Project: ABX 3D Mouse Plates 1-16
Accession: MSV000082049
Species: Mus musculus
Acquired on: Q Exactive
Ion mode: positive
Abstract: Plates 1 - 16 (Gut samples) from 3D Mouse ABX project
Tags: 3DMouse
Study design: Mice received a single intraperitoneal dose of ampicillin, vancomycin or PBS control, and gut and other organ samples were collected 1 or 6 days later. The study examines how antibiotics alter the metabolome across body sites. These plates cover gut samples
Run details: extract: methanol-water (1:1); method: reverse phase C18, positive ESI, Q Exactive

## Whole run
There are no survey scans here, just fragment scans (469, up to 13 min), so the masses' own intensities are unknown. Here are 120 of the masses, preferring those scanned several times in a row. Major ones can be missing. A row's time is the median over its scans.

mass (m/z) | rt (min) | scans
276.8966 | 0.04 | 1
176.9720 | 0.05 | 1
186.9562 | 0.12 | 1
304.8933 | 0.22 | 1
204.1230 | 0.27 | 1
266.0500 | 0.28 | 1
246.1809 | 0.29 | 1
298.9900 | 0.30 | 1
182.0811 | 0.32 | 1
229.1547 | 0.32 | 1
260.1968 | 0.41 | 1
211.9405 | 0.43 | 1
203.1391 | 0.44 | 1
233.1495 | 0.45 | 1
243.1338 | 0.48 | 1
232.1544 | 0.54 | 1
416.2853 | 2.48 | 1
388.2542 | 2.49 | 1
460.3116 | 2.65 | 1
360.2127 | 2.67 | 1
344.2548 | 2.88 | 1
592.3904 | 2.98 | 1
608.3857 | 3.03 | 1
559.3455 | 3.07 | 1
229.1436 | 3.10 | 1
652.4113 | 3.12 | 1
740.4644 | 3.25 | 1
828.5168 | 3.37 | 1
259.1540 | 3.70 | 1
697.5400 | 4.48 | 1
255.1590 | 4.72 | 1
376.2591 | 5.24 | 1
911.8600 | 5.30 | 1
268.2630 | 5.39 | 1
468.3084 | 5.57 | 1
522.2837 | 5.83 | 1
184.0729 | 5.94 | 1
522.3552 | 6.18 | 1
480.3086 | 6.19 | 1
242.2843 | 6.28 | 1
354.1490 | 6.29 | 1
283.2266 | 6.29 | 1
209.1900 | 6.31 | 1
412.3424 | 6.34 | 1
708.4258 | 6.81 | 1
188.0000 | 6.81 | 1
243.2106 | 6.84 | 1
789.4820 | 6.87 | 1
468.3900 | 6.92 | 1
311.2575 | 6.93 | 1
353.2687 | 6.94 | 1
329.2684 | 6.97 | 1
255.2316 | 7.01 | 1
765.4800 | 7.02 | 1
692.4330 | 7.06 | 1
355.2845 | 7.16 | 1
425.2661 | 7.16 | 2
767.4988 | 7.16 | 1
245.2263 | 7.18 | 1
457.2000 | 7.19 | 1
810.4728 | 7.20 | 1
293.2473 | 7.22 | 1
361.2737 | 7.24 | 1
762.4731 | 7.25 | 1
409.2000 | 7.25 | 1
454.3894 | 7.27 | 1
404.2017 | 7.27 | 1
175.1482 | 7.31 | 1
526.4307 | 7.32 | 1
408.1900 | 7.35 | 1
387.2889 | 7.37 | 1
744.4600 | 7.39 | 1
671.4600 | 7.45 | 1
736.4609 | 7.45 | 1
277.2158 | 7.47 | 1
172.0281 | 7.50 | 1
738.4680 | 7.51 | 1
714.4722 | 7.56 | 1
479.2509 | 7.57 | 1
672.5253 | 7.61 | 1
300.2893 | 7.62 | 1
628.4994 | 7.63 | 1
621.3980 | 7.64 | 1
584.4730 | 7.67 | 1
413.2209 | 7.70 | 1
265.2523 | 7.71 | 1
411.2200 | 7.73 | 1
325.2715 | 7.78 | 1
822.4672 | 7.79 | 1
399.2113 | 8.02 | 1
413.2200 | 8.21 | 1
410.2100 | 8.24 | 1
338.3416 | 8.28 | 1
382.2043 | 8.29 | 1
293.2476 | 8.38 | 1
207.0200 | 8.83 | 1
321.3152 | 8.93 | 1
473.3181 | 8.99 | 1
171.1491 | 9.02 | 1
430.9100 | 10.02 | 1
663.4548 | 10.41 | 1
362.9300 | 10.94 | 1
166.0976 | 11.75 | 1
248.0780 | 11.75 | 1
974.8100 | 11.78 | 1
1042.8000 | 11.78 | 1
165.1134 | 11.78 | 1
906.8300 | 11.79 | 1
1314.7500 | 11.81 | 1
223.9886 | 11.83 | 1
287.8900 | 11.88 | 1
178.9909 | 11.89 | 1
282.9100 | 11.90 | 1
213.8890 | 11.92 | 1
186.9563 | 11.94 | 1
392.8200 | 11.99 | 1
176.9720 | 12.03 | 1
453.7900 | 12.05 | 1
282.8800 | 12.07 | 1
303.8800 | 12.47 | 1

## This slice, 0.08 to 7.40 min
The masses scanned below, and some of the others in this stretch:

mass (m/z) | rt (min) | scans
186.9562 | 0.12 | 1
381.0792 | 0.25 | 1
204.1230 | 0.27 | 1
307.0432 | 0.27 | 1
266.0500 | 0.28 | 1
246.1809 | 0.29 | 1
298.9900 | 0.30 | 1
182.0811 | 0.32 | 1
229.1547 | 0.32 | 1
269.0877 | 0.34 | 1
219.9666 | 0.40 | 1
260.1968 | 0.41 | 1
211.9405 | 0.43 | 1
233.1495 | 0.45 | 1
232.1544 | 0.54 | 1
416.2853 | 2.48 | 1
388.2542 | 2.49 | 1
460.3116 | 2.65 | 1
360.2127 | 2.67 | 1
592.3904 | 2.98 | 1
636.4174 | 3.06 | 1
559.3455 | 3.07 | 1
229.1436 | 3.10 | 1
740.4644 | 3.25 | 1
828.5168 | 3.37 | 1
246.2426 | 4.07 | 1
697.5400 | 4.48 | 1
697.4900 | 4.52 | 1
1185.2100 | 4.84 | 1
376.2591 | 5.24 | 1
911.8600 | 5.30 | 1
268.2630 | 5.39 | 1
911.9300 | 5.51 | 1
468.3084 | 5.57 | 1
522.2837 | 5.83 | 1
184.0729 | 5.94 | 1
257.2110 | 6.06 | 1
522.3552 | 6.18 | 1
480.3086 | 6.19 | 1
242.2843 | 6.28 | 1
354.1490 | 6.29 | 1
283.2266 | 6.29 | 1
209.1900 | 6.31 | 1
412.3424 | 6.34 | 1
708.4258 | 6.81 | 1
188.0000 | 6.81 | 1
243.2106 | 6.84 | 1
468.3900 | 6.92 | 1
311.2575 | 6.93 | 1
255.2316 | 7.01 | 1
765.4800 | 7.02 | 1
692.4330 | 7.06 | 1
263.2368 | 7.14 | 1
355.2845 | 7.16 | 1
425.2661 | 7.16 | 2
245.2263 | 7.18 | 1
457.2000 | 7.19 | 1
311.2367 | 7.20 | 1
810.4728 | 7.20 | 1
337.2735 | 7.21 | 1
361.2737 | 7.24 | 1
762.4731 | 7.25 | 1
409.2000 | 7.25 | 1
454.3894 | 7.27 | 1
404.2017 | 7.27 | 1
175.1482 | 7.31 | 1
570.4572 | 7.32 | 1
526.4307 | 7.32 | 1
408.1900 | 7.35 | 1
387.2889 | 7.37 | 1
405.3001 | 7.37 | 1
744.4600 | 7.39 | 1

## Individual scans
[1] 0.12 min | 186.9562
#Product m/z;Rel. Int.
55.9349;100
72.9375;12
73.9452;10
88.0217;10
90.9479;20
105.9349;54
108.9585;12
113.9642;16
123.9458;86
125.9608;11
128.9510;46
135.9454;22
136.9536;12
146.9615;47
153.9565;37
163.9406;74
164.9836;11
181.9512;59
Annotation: Likely inorganic or metal-containing ion.

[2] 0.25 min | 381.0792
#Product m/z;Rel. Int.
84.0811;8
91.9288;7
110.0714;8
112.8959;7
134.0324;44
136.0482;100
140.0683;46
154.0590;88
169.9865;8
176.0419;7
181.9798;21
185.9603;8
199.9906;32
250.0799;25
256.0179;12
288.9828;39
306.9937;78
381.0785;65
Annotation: Fragments with one fitting formula: 110.0714 C5H8N3+, 84.0811 C5H10N+.

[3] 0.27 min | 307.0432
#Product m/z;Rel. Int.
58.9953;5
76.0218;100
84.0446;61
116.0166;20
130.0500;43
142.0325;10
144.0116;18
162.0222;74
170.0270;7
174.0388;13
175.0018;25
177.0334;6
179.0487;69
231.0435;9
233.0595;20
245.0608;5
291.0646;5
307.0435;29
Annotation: Losses from the precursor: C5H8O4 to 175.0018. Fragments with one fitting formula: 130.0500 C5H8NO3+, 84.0446 C4H6NO+.

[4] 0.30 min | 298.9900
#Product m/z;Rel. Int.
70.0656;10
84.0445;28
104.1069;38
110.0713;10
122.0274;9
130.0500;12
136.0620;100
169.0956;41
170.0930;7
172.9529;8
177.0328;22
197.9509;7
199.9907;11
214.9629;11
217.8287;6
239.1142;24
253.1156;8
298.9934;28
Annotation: Fragments with one fitting formula: 84.0445 C4H6NO+, 70.0656 C4H8N+.

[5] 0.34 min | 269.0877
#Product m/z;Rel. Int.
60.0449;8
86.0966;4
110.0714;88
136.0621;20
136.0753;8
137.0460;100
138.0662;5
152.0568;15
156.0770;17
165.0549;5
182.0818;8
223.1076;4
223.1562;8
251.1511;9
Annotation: [M+H]+ of C10H12N4O5, probably Inosine, O=c1nc[nH]c2c1ncn2C1OC(CO)C(O)C1O.
Structure candidates for C10H12N4O5 [M+H]+, most likely first: Inosine, O=c1nc[nH]c2c1ncn2C1OC(CO)C(O)C1O 0.77 | Allopurinol riboside, OCC1OC(n2ncc3c(O)ncnc32)C(O)C1O 0.04 | not listed 0.19
Fragment ions: 60.0449 C2H6NO+ | 110.0714 C5H8N3+ loss of C5H5NO5 | 136.0753 C8H10NO+ loss of C2H3N3O4 | 137.0460 C5H5N4O+ (*n1cnc2c(=O)nc[nH]c21) | 138.0662 C6H8N3O+ loss of C4H5NO4 | 156.0770 C6H10N3O2+ loss of C4H3NO3 | 182.0818 C9H12NO3+ loss of CHN3O2

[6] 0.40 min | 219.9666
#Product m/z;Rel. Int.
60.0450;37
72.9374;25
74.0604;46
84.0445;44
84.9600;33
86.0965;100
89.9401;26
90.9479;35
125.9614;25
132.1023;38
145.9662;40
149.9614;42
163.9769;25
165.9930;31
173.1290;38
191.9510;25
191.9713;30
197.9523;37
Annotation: Losses from the precursor: CO to 191.9713, C2H2O3 to 145.9662.

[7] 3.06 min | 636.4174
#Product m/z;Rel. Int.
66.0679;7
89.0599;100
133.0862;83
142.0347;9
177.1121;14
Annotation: Ion C28H62NO14+, likely [M+NH4]+ of C28H58O14; structure open. This scan alone may not settle the call.
Structure candidates for C28H58O14 [M+NH4]+, most likely first: CCOCCOCCOCCOCCOCCOCCOCCOCCOCCOCCOCCOCCOCCO 0.16 | OCCOCCOCCOCCOCCOCCOCCCCOCCOCCOCCOCCOCCOCCO (in silico) 0.11 | not listed 0.73
Fragment ions: 89.0599 C4H9O2+ | 133.0862 C6H13O3+ | 177.1121 C8H17O4+

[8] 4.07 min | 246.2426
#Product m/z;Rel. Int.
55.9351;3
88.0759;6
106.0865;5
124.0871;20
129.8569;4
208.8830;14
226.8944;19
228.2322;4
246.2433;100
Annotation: Best ion formula, uncertain: C14H32NO2+.

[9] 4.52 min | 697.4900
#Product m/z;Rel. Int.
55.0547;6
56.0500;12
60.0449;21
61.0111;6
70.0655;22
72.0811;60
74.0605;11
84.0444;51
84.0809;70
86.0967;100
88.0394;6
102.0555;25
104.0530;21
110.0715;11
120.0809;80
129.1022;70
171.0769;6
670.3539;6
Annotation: Fragments with one fitting formula: 120.0809 C8H10N+, 102.0555 C4H8NO2+, 88.0394 C3H6NO2+, 86.0967 C5H12N+, 84.0809 C5H10N+, 84.0444 C4H6NO+, 74.0605 C3H8NO+, 72.0811 C4H10N+, 70.0655 C4H8N+, 60.0449 C2H6NO+, 56.0500 C3H6N+, 55.0547 C4H7+.

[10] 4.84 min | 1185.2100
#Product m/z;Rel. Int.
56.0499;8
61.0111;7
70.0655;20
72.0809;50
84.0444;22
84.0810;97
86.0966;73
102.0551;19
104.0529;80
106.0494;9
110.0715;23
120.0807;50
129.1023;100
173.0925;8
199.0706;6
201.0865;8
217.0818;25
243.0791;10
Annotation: Fragments with one fitting formula: 173.0925 C7H13N2O3+, 120.0807 C8H10N+, 106.0494 C3H8NO3+, 102.0551 C4H8NO2+, 86.0966 C5H12N+, 84.0810 C5H10N+, 84.0444 C4H6NO+, 72.0809 C4H10N+, 70.0655 C4H8N+, 56.0499 C3H6N+.

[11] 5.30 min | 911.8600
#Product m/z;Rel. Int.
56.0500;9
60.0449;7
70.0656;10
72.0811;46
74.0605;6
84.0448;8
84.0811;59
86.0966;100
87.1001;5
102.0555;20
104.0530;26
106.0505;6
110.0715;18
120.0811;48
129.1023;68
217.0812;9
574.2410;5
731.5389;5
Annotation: Fragments with one fitting formula: 120.0811 C8H10N+, 110.0715 C5H8N3+, 106.0505 C3H8NO3+, 102.0555 C4H8NO2+, 86.0966 C5H12N+, 84.0811 C5H10N+, 84.0448 C4H6NO+, 74.0605 C3H8NO+, 72.0811 C4H10N+, 70.0656 C4H8N+, 60.0449 C2H6NO+, 56.0500 C3H6N+.

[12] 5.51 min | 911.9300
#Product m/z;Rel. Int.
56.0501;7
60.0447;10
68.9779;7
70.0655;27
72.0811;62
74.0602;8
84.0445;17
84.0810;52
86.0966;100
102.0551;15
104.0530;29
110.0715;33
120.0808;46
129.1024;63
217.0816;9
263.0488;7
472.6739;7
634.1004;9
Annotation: Fragments with one fitting formula: 129.1024 C6H13N2O+, 120.0808 C8H10N+, 102.0551 C4H8NO2+, 86.0966 C5H12N+, 84.0810 C5H10N+, 84.0445 C4H6NO+, 74.0602 C3H8NO+, 72.0811 C4H10N+, 70.0655 C4H8N+, 60.0447 C2H6NO+, 56.0501 C3H6N+.

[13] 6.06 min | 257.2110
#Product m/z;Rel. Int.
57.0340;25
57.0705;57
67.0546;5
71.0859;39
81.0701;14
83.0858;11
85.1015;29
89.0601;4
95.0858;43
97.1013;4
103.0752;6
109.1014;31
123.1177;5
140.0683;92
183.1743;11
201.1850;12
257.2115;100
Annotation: Probably MG 12:0, C15H30O4, as [M+H-H2O]+.
Fragment ions: 57.0340 C3H5O+ | 57.0705 C4H9+ | 67.0546 C5H7+ loss of C10H22O3 | 71.0859 C5H11+ loss of C10H18O3 | 81.0701 C6H9+ loss of C9H20O3 | 83.0858 C6H11+ loss of C9H18O3 | 85.1015 C6H13+ loss of C9H16O3 | 95.0858 C7H11+ loss of C8H18O3 | 97.1013 C7H13+ loss of C8H16O3 | 103.0752 C5H11O2+ loss of C10H18O | 109.1014 C8H13+ loss of C7H16O3 | 123.1177 C9H15+ loss of C6H14O3 | 183.1743 C12H23O+ loss of C3H6O2 | 201.1850 C12H25O2+ loss of C3H4O | 257.2115 precursor

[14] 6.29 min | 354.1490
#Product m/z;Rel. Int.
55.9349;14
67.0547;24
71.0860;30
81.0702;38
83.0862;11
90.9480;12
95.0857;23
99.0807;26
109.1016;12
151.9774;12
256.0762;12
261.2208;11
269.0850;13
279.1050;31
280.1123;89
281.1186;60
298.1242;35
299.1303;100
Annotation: Reads as iron adduct ion (FeC18H29NONa+).

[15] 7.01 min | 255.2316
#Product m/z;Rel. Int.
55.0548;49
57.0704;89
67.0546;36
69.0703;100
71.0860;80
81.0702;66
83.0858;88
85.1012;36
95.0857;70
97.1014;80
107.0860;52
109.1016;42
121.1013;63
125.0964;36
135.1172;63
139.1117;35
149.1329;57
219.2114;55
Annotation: The ion is C16H31O2+.
Fragment ions: 55.0548 C4H7+ | 57.0704 C4H9+ loss of C12H22O2 | 67.0546 C5H7+ loss of C11H24O2 | 69.0703 C5H9+ loss of C11H22O2 | 71.0860 C5H11+ loss of C11H20O2 | 81.0702 C6H9+ loss of C10H22O2 | 83.0858 C6H11+ loss of C10H20O2 | 85.1012 C6H13+ loss of C10H18O2 | 95.0857 C7H11+ loss of C9H20O2 | 97.1014 C7H13+ loss of C9H18O2 | 107.0860 C8H11+ | 109.1016 C8H13+ loss of C8H18O2 | 121.1013 C9H13+ | 125.0964 C8H13O+ loss of C8H18O | 135.1172 C10H15+ | 139.1117 C9H15O+ loss of C7H16O | 219.2114 C16H27+ loss of 2 H2O

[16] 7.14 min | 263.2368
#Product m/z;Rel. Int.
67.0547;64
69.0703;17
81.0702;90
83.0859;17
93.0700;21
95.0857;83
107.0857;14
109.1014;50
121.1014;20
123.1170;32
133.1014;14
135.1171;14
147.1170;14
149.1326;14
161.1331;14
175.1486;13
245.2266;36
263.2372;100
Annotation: The ion is C18H31O+.
Fragment ions: 67.0547 C5H7+ loss of C13H24O | 69.0703 C5H9+ loss of C13H22O | 81.0702 C6H9+ loss of C12H22O | 83.0859 C6H11+ loss of C12H20O | 93.0700 C7H9+ loss of C11H22O | 95.0857 C7H11+ loss of C11H20O | 107.0857 C8H11+ loss of C10H20O | 109.1014 C8H13+ loss of C10H18O | 121.1014 C9H13+ loss of C9H18O | 123.1170 C9H15+ loss of C9H16O | 133.1014 C10H13+ loss of C8H18O | 135.1171 C10H15+ loss of C8H16O | 147.1170 C11H15+ loss of C7H16O | 149.1326 C11H17+ loss of C7H14O | 161.1331 C12H17+ loss of C6H14O | 175.1486 C13H19+ loss of C5H12O | 245.2266 C18H29+ loss of H2O | 263.2372 precursor

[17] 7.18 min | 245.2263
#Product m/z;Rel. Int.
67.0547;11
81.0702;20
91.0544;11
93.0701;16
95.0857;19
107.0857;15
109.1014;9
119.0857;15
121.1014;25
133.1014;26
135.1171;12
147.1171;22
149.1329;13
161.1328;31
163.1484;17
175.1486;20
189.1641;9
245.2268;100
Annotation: The ion is C18H29+.
Fragment ions: 67.0547 C5H7+ loss of C13H22 | 81.0702 C6H9+ loss of C12H20 | 91.0544 C7H7+ loss of C11H22 | 93.0701 C7H9+ loss of C11H20 | 95.0857 C7H11+ loss of C11H18 | 107.0857 C8H11+ loss of C10H18 | 109.1014 C8H13+ loss of C10H16 | 119.0857 C9H11+ loss of C9H18 | 121.1014 C9H13+ loss of C9H16 | 133.1014 C10H13+ loss of C8H16 | 135.1171 C10H15+ loss of C8H14 | 147.1171 C11H15+ loss of C7H14 | 149.1329 C11H17+ loss of C7H12 | 161.1328 C12H17+ loss of C6H12 | 163.1484 C12H19+ loss of C6H10 | 175.1486 C13H19+ loss of C5H10 | 189.1641 C14H21+ loss of C4H8 | 245.2268 precursor

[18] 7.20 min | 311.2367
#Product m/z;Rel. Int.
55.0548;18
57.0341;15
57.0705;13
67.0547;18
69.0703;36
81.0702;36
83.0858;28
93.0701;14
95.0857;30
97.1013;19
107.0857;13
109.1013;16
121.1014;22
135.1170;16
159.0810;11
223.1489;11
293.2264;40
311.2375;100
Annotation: Best ion formula, uncertain: C22H31O+.
Fragment ions: 55.0548 C4H7+ | 57.0341 C3H5O+ | 57.0705 C4H9+ | 67.0547 C5H7+ | 69.0703 C5H9+ | 81.0702 C6H9+ | 83.0858 C6H11+ | 93.0701 C7H9+ | 95.0857 C7H11+ | 97.1013 C7H13+ | 107.0857 C8H11+ | 109.1013 C8H13+ | 121.1014 C9H13+ loss of C13H18O | 135.1170 C10H15+ loss of C12H16O | 159.0810 C11H11O+ loss of C11H20 | 223.1489 C17H19+ loss of C5H12O | 293.2264 C22H29+ loss of H2O | 311.2375 precursor

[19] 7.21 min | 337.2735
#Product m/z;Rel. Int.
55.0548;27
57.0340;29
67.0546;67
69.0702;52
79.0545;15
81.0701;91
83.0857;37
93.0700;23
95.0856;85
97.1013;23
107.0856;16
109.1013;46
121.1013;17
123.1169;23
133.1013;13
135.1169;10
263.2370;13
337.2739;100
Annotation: The ion is C21H37O3+.
Fragment ions: 55.0548 C4H7+ | 57.0340 C3H5O+ | 67.0546 C5H7+ | 69.0702 C5H9+ | 79.0545 C6H7+ | 81.0701 C6H9+ | 83.0857 C6H11+ | 93.0700 C7H9+ | 95.0856 C7H11+ | 97.1013 C7H13+ | 107.0856 C8H11+ | 109.1013 C8H13+ | 121.1013 C9H13+ | 123.1169 C9H15+ | 133.1013 C10H13+ | 135.1169 C10H15+ | 263.2370 C18H31O+ loss of C3H6O2 | 337.2739 precursor

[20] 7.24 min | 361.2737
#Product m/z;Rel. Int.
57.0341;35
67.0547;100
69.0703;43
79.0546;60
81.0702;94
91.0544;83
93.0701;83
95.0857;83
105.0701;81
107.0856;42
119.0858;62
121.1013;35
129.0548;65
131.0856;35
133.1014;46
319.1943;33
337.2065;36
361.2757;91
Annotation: The ion is C23H37O3+.
Fragment ions: 57.0341 C3H5O+ | 67.0547 C5H7+ | 69.0703 C5H9+ | 79.0546 C6H7+ | 81.0702 C6H9+ | 91.0544 C7H7+ | 93.0701 C7H9+ | 95.0857 C7H11+ | 105.0701 C8H9+ | 107.0856 C8H11+ | 119.0858 C9H11+ | 121.1013 C9H13+ | 129.0548 C6H9O3+ | 131.0856 C10H11+ | 133.1014 C10H13+ | 361.2757 precursor

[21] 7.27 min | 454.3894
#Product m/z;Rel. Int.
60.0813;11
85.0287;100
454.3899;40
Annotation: Level 3: CAR 20:1 | C27H51NO4 | [M+H]+.
Fragment ions: 60.0813 C3H10N+ | 85.0287 C4H5O2+ | 454.3899 precursor

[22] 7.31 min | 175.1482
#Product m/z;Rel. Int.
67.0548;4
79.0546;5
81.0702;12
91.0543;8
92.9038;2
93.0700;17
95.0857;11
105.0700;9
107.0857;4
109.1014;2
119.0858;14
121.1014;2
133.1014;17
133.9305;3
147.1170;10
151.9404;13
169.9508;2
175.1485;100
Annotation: The ion is C13H19+.
Fragment ions: 67.0548 C5H7+ loss of C8H12 | 79.0546 C6H7+ loss of C7H12 | 81.0702 C6H9+ loss of C7H10 | 91.0543 C7H7+ loss of C6H12 | 93.0700 C7H9+ loss of C6H10 | 95.0857 C7H11+ loss of C6H8 | 105.0700 C8H9+ loss of C5H10 | 107.0857 C8H11+ loss of C5H8 | 109.1014 C8H13+ loss of C5H6 | 119.0858 C9H11+ loss of C4H8 | 121.1014 C9H13+ loss of C4H6 | 133.1014 C10H13+ loss of C3H6 | 147.1170 C11H15+ loss of C2H4 | 175.1485 precursor

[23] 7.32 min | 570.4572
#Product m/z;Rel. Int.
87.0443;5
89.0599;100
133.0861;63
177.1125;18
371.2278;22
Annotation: Ion C29H64NO9+, likely [M+NH4]+ of C29H60O9; structure open.
Structure candidates for C29H60O9 [M+NH4]+, most likely first: CCCCCCCCCCCC(C)OCCOCCOCCOCCOCCOCCOCCOCCO 0.26 | CCCCCCCCCCCCCOCCOCCOCCOCCOCCOCCOCCOCCO 0.14 | CCCCCCCCCCC(CC)OCCOCCOCCOCCOCCOCCOCCOCCO (in silico) 0.04 | CCCCCCC(CCCCCC)OCCOCCOCCOCCOCCOCCOCCOCCO (in silico) 0.03 | not listed 0.53
Fragment ions: 87.0443 C4H7O2+ | 89.0599 C4H9O2+ | 133.0861 C6H13O3+ | 177.1125 C8H17O4+ | 371.2278 C16H35O9+ loss of C13H29N

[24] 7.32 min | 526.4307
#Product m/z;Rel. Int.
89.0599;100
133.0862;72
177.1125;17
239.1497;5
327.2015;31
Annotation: Ion C27H60NO8+, likely [M+NH4]+ of C27H56O8; structure open.
Structure candidates for C27H56O8 [M+NH4]+, most likely first: CCCCCCCCCCCCCOCCOCCOCCOCCOCCOCCOCCO 0.19 | CCCCCCCCCCCC(C)OCCOCCOCCOCCOCCOCCOCCO (in silico) 0.10 | not listed 0.71
Fragment ions: 239.1497 C10H23O6+ | 327.2015 C14H31O8+ loss of C13H29N

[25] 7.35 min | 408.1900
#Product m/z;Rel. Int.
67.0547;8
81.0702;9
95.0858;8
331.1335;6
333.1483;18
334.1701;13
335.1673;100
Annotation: Fragments with one fitting formula: 95.0858 C7H11+, 81.0702 C6H9+, 67.0547 C5H7+.

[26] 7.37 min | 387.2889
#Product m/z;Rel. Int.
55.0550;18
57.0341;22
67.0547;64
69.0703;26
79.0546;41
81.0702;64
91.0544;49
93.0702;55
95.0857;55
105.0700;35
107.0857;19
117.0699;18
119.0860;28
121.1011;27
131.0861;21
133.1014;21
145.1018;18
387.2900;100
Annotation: The ion is C25H39O3+.
Fragment ions: 55.0550 C4H7+ | 57.0341 C3H5O+ | 67.0547 C5H7+ | 69.0703 C5H9+ | 79.0546 C6H7+ | 81.0702 C6H9+ | 91.0544 C7H7+ | 93.0702 C7H9+ | 95.0857 C7H11+ | 105.0700 C8H9+ | 107.0857 C8H11+ | 117.0699 C9H9+ | 119.0860 C9H11+ | 121.1011 C9H13+ | 131.0861 C10H11+ | 133.1014 C10H13+ | 145.1018 C11H13+ | 387.2900 precursor

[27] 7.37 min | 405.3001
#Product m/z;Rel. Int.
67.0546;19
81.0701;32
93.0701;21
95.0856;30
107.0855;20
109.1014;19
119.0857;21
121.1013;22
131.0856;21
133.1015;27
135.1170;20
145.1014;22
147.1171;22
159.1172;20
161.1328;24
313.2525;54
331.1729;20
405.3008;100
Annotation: The ion is C25H41O4+.
Fragment ions: 67.0546 C5H7+ | 81.0701 C6H9+ | 93.0701 C7H9+ | 95.0856 C7H11+ | 107.0855 C8H11+ | 109.1014 C8H13+ | 119.0857 C9H11+ | 121.1013 C9H13+ | 131.0856 C10H11+ | 133.1015 C10H13+ | 135.1170 C10H15+ | 145.1014 C11H13+ | 147.1171 C11H15+ | 159.1172 C12H15+ | 161.1328 C12H17+ | 313.2525 C22H33O+ loss of C3H8O3 | 405.3008 precursor

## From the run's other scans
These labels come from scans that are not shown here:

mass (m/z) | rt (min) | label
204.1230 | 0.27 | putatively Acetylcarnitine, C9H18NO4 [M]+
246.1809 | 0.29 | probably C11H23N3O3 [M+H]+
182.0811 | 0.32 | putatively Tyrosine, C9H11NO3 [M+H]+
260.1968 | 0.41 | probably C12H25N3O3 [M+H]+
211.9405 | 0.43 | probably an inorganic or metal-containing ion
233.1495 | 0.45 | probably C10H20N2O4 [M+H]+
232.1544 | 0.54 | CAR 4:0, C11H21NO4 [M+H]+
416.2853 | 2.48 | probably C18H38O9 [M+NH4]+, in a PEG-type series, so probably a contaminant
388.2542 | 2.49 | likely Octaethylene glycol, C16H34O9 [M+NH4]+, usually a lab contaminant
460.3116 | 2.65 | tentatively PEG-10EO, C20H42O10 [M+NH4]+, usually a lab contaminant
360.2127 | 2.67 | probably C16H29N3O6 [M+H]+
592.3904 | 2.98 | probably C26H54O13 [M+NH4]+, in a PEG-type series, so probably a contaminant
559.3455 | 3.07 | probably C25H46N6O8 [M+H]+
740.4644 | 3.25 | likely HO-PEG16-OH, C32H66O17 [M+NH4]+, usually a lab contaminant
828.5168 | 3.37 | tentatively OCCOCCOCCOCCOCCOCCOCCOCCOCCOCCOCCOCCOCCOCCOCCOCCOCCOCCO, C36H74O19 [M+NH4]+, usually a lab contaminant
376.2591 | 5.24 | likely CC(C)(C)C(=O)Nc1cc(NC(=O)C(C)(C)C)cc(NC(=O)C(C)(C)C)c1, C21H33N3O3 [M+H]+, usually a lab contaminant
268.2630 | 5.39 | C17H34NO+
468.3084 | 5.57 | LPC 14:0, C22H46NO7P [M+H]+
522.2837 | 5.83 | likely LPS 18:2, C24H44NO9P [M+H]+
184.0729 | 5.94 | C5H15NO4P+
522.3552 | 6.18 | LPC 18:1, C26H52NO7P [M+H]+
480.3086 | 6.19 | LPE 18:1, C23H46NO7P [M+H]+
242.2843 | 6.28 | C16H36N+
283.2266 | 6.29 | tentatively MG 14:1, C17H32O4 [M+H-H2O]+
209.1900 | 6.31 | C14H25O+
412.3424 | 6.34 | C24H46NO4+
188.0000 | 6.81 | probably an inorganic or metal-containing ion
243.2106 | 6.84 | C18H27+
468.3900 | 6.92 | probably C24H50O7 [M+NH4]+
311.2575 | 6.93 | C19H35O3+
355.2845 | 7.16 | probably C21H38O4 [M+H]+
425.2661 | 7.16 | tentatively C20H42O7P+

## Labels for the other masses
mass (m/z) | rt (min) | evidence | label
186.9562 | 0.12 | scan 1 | probably an inorganic or metal-containing ion
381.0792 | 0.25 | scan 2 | unknown
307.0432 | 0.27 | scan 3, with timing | probably [M+K]+ of the molecule that gives 269.0877 (likely Inosine)
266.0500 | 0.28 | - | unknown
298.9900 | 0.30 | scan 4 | unknown
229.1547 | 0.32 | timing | probably [M+H-NH3]+ of the molecule that gives 246.1809 (C11H23N3O3)
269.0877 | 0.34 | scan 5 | likely Inosine, C10H12N4O5 [M+H]+
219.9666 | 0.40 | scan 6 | unknown
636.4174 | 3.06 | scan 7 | probably C28H58O14 [M+NH4]+, in a PEG-type series, so probably a contaminant
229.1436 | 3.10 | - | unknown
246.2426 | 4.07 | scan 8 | tentatively C14H32NO2+
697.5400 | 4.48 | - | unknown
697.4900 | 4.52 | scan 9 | unknown
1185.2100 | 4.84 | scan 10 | unknown
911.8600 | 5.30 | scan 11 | unknown
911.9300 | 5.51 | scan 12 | unknown
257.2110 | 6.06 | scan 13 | likely MG 12:0, C15H30O4 [M+H-H2O]+
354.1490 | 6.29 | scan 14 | probably an iron adduct ion
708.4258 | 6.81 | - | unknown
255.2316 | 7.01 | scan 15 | C16H31O2+
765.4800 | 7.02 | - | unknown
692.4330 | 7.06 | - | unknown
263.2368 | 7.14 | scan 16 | C18H31O+
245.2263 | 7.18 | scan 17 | C18H29+
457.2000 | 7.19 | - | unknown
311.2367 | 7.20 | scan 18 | tentatively C22H31O+
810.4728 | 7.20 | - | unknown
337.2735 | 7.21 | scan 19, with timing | probably [M+H-H2O]+ of the molecule that gives 355.2845 (C21H38O4)
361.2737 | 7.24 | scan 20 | C23H37O3+
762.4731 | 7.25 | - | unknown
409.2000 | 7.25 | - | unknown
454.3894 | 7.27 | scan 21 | CAR 20:1, C27H51NO4 [M+H]+
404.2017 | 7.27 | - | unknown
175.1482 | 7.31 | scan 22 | C13H19+
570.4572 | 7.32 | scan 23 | probably C29H60O9 [M+NH4]+
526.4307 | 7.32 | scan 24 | probably C27H56O8 [M+NH4]+
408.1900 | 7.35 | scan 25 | unknown
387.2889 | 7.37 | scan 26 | C25H39O3+
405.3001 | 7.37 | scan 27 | C25H41O4+
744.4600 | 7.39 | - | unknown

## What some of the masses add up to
- At 0.29 min, 2 masses probably come from one molecule, C11H23N3O3: 246.1809 [M+H]+ and 229.1547 [M+H-NH3]+.
- At 0.34 min, 2 masses probably come from one molecule, likely Inosine (C10H12N4O5): 269.0877 [M+H]+ and 307.0432 [M+K]+.
- At 7.16 min, 2 masses probably come from one molecule, C21H38O4: 355.2845 [M+H]+ and 337.2735 [M+H-H2O]+.